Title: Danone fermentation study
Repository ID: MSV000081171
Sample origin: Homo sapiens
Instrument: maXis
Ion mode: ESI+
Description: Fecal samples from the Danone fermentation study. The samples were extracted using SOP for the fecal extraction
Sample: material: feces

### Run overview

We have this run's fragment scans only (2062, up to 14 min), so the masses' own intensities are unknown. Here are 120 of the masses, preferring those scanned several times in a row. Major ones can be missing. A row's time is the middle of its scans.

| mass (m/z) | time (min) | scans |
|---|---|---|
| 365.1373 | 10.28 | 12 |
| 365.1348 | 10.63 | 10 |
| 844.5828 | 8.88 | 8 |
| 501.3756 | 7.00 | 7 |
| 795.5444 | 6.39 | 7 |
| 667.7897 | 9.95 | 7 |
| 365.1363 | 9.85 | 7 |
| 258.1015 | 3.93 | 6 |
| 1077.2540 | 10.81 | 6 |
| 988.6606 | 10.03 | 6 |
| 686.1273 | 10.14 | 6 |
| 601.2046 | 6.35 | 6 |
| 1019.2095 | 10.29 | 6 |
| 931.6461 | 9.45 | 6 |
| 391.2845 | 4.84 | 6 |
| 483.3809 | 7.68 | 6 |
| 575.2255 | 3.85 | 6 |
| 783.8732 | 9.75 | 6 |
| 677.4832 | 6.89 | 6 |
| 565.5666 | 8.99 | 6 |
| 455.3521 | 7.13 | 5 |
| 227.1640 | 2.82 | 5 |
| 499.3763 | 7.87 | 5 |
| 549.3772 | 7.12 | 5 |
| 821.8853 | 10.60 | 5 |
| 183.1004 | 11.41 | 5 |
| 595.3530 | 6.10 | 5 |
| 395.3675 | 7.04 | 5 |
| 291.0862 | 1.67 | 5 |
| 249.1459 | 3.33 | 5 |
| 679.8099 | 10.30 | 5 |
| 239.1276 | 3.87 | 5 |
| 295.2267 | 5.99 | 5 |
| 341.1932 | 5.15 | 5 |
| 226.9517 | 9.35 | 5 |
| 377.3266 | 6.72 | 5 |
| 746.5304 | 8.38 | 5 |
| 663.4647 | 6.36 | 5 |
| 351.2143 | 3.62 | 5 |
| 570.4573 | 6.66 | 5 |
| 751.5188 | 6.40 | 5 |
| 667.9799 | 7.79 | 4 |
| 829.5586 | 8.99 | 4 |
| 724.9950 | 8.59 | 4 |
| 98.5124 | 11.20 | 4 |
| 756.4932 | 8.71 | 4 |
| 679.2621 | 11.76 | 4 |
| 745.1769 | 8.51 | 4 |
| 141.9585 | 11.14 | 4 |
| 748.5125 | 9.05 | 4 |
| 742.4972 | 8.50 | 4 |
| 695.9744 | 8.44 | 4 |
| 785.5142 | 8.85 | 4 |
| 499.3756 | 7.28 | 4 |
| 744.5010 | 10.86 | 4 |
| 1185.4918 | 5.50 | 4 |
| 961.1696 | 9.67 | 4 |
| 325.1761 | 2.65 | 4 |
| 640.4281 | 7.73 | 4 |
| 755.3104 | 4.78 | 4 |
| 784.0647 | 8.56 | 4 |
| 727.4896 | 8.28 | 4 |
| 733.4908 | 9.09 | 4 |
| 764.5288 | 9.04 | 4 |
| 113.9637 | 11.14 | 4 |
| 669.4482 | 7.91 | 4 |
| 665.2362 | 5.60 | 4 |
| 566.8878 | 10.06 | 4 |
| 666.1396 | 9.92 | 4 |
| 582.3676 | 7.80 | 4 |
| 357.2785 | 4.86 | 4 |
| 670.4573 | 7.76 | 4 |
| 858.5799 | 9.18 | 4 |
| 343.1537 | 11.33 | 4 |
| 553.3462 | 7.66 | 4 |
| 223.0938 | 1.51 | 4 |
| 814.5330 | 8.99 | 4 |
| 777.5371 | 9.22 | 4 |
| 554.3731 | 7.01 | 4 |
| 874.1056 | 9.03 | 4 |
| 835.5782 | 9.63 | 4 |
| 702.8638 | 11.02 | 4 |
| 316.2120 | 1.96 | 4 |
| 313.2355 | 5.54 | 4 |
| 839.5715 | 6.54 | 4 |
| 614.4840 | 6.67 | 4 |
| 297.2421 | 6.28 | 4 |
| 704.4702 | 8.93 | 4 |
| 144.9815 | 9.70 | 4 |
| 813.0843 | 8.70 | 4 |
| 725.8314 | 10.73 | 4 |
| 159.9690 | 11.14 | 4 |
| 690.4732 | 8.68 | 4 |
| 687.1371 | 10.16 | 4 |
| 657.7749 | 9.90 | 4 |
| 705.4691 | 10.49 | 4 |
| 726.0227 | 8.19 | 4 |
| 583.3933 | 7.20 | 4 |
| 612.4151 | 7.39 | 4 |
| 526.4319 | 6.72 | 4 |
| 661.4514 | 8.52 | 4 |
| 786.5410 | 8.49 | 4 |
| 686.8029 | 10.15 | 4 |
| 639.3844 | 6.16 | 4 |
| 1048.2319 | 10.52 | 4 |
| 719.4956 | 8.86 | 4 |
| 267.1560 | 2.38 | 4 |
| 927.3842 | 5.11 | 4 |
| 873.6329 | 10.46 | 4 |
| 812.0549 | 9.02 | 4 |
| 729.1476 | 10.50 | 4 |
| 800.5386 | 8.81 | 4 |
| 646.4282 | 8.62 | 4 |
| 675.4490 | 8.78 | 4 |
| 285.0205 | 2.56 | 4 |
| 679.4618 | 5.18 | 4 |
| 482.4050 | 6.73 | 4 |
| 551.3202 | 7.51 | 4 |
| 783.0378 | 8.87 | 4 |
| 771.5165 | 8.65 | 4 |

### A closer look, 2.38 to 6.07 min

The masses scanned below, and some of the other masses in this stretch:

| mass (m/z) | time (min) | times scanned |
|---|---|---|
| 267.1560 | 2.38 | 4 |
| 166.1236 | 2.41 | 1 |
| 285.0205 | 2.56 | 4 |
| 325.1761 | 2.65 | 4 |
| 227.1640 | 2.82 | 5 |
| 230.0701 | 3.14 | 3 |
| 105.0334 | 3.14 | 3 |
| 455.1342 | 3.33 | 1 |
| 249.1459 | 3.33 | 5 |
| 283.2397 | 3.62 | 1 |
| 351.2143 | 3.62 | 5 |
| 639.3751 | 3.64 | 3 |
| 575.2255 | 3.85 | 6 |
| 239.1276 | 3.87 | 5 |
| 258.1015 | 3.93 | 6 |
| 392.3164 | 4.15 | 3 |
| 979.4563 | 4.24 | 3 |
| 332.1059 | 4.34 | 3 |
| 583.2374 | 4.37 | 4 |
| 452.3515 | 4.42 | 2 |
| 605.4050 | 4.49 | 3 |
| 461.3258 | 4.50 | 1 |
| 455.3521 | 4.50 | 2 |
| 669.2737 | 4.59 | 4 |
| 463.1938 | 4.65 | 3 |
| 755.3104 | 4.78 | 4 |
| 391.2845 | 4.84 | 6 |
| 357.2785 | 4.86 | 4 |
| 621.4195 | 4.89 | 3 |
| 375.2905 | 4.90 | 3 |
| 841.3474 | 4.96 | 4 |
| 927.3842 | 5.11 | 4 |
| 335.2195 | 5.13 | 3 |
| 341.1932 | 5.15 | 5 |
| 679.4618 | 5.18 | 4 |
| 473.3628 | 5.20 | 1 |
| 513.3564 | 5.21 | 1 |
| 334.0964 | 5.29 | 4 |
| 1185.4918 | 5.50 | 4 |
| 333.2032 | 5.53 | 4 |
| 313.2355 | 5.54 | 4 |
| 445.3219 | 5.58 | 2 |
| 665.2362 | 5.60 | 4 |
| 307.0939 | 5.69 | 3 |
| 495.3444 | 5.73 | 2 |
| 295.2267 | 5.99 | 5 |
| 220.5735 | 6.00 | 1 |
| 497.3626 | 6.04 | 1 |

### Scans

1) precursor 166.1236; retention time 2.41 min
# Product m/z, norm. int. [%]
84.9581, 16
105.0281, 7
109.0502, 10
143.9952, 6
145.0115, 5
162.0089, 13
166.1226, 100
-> Best ion formula, uncertain: C10H16NO+. A better scan would help confirm this.

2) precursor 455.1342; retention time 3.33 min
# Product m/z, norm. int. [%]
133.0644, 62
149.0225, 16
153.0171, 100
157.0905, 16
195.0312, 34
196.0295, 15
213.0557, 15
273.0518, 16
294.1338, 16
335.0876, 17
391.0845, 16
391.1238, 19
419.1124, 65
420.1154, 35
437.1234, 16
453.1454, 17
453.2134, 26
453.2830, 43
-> Neutral losses: H2O to 437.1234, 2 H2O to 419.1124.

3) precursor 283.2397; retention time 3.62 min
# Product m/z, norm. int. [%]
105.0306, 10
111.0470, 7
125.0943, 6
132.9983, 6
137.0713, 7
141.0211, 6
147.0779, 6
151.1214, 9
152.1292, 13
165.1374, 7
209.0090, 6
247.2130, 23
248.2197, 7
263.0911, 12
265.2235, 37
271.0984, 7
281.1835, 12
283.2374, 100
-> Best ion formula, uncertain: C16H31N2O2+. A better scan would help confirm this.

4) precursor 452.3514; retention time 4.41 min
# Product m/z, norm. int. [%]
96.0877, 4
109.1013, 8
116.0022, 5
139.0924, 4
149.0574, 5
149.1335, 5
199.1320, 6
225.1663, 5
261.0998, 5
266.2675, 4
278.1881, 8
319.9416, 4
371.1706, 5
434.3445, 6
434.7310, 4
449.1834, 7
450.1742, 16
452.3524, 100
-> Low-mass fragments fit 109.1013 C8H13+.

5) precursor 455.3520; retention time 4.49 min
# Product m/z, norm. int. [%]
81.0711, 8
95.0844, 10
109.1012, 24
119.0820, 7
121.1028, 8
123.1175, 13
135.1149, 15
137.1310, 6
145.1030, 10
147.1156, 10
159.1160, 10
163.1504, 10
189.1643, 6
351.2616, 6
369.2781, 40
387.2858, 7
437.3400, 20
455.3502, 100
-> Ion formula C30H47O3+; adduct and structure open.

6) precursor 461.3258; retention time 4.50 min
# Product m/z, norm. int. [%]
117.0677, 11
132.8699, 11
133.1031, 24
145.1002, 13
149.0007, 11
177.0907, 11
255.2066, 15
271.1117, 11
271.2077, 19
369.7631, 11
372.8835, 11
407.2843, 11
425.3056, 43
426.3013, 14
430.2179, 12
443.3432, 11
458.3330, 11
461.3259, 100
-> Best ion formula, uncertain: C28H45O5+.

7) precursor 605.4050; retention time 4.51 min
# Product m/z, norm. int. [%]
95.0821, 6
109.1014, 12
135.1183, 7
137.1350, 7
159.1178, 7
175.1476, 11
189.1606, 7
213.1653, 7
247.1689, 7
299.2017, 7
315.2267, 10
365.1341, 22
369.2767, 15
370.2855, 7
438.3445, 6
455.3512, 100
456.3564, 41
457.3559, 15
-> Ion formula C35H57O8+; adduct and structure open. Estimated probability 0.97.
Annotated peaks: 455.3512 C30H47O3+ | 369.2767 C25H37O2+ | 299.2017 C20H27O2+ | 247.1689 C16H23O2+ | 175.1476 C13H19+ | 109.1014 C8H13+

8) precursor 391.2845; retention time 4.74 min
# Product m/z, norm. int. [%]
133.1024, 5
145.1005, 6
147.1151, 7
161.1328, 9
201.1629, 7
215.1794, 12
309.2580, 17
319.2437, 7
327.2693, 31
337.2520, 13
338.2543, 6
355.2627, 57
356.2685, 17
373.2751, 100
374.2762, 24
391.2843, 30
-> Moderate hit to 12-Ketolithocholic acid, CC(CCC(=O)O)C1CCC2C3CCC4CC(O)CCC4(C)C3CC(=O)C12C; C24H38O4 as [M+H]+. The formula is firmer than the structure. The isomer 3a,7k-chenodeoxy-cholic-acid (CC(CCC(=O)O)C1CCC2C3C(=O)CC4CC(O)CCC4(C)C3CCC12C) fits about as well. (Lipids and lipid-like molecules / Steroids and steroid derivatives).
Annotated peaks: 391.2843 C24H39O4+ precursor | 373.2751 C24H37O3+ loss of H2O | 355.2627 C24H35O2+ loss of 2 H2O | 337.2520 C24H33O+ loss of 3 H2O | 327.2693 C23H35O+ loss of CH2O2 + H2O | 309.2580 C23H33+ | 215.1794 C16H23+ | 201.1629 C15H21+ | 161.1328 C12H17+ | 145.1005 C11H13+

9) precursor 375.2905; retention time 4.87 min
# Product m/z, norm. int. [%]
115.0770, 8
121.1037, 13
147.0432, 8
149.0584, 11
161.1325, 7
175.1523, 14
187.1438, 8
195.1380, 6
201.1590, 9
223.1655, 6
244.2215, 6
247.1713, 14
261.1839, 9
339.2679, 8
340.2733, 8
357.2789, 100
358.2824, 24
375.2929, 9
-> Ion formula C24H39O3+; adduct and structure open. Estimated probability 0.99. Likely class: Steroids and steroid derivatives.
Annotated peaks: 375.2929 C24H39O3+ precursor | 357.2789 C24H37O2+ loss of H2O | 339.2679 C24H35O+ loss of 2 H2O | 261.1839 C17H25O2+ | 195.1380 C12H19O2+ | 161.1325 C12H17+ | 147.0432 C9H7O2+

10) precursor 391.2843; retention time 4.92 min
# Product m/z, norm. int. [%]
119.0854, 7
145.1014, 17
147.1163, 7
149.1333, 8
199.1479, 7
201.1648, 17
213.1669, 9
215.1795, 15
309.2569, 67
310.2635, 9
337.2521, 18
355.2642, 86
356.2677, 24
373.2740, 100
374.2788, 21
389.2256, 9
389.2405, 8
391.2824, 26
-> Formula C24H38O4, ion [M+H]+. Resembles 12-Ketolithocholic acid (CC(CCC(=O)O)C1CCC2C3CCC4CC(O)CCC4(C)C3CC(=O)C12C) but not peak for peak; possibly an isomer.
Annotated peaks: 391.2824 C24H39O4+ precursor | 373.2740 C24H37O3+ loss of H2O | 355.2642 C24H35O2+ loss of 2 H2O | 337.2521 C24H33O+ loss of 3 H2O | 309.2569 C23H33+ | 215.1795 C16H23+ | 199.1479 C15H19+ | 145.1014 C11H13+

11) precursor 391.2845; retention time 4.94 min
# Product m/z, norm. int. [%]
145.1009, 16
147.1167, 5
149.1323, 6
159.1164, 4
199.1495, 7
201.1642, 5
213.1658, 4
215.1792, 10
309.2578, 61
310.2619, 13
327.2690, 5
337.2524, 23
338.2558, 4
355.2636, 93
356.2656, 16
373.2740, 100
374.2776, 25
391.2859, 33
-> [M+H]+, C24H38O4, CC(CCC(=O)O)C1CCC2C3CCC4CC(O)CCC4(C)C3CC(=O)C12C, 12-Ketolithocholic acid [level 2].
Annotated peaks: 391.2859 C24H39O4+ precursor | 373.2740 C24H37O3+ loss of H2O | 355.2636 C24H35O2+ loss of 2 H2O | 337.2524 C24H33O+ loss of 3 H2O | 327.2690 C23H35O+ loss of CH2O2 + H2O | 309.2578 C23H33+ | 215.1792 C16H23+ | 201.1642 C15H21+ | 149.1323 C11H17+ | 145.1009 C11H13+

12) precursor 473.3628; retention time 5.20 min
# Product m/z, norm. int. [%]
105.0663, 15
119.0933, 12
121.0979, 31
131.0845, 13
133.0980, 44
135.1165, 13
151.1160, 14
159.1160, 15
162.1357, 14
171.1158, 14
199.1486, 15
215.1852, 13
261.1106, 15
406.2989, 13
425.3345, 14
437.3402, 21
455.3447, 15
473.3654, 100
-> Neutral losses: 2 H2O to 437.3402. Low-mass fragments fit 171.1158 C13H15+, 159.1160 C12H15+, 135.1165 C10H15+, 131.0845 C10H11+.

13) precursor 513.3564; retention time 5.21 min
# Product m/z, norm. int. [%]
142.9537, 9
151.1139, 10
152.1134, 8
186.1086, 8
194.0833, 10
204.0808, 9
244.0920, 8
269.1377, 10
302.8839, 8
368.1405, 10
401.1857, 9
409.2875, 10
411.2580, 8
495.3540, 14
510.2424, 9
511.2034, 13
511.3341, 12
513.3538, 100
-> Best ion formula, uncertain: C32H49O5+.

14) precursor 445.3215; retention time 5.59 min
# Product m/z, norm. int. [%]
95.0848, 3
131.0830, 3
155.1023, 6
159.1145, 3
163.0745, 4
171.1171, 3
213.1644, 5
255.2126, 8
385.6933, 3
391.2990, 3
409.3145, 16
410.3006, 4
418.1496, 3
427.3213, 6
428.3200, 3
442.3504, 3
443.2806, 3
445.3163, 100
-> Low-mass fragments fit 171.1171 C13H15+, 95.0848 C7H11+.

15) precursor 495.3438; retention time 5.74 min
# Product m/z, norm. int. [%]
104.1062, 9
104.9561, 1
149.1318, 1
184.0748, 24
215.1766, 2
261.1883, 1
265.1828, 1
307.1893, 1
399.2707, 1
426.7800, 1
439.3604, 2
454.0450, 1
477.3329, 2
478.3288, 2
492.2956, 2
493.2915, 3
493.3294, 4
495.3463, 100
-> Low-mass fragments fit 149.1318 C11H17+, 104.1062 C5H14NO+. Often a marker: 104.1062 (choline); isomers are possible. Ranked ion formulas (unconfirmed): C27H47N2O6+ 0.33.

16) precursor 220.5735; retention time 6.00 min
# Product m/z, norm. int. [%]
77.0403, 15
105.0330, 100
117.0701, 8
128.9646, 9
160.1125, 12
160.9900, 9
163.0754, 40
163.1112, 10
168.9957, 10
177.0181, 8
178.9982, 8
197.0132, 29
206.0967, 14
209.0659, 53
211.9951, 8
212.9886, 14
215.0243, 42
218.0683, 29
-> Not annotated.

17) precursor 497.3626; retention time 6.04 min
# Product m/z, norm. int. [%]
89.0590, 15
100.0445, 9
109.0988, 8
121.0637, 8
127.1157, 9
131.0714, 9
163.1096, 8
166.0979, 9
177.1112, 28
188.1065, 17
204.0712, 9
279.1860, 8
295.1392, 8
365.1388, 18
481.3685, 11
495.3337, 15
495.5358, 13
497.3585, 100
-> Low-mass fragments fit 89.0590 C4H9O2+. Often a marker: 89.0590 (polyethylene glycol unit); isomers are possible.

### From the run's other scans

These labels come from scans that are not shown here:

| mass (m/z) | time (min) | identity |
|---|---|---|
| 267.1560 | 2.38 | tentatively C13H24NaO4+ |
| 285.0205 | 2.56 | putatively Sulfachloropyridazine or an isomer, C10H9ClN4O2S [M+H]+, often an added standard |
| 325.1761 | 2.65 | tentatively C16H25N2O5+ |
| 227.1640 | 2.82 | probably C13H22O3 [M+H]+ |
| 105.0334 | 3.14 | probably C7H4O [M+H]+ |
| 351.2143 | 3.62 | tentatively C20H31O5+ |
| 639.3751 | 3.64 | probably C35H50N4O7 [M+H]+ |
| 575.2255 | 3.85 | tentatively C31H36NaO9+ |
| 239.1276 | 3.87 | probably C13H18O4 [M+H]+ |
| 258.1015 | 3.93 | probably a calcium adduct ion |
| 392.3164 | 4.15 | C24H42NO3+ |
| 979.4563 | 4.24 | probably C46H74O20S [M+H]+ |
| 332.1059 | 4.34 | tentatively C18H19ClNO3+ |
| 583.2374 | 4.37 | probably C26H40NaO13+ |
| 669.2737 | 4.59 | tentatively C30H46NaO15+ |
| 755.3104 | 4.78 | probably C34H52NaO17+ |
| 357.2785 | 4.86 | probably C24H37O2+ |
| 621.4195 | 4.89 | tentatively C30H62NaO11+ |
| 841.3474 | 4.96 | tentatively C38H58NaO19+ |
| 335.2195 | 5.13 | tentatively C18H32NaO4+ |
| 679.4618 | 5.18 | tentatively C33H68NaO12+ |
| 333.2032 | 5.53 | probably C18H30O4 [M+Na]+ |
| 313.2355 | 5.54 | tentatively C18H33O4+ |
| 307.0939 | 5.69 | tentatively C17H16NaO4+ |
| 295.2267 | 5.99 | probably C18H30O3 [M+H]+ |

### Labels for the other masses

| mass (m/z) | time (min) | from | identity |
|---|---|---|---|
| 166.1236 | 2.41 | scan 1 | tentatively C10H16NO+ |
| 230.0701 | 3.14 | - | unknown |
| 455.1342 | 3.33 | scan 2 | unknown |
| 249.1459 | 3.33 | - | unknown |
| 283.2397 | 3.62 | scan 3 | tentatively C16H31N2O2+ |
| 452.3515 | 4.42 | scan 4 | unknown |
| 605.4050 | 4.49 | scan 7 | C35H57O8+ |
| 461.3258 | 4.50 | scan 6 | tentatively C28H45O5+ |
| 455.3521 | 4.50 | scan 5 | probably C30H47O3+ |
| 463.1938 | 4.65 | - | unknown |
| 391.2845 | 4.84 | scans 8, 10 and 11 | putatively 12-Ketolithocholic acid, C24H38O4 [M+H]+ |
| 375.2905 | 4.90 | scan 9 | C24H39O3+ |
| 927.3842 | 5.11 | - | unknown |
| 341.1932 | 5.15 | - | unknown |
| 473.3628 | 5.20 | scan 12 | unknown |
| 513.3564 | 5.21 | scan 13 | tentatively C32H49O5+ |
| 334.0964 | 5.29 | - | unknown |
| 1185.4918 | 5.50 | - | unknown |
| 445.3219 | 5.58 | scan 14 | unknown |
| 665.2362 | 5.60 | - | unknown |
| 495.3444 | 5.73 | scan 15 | unknown |
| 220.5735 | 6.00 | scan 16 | unknown |
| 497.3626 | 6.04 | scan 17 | unknown |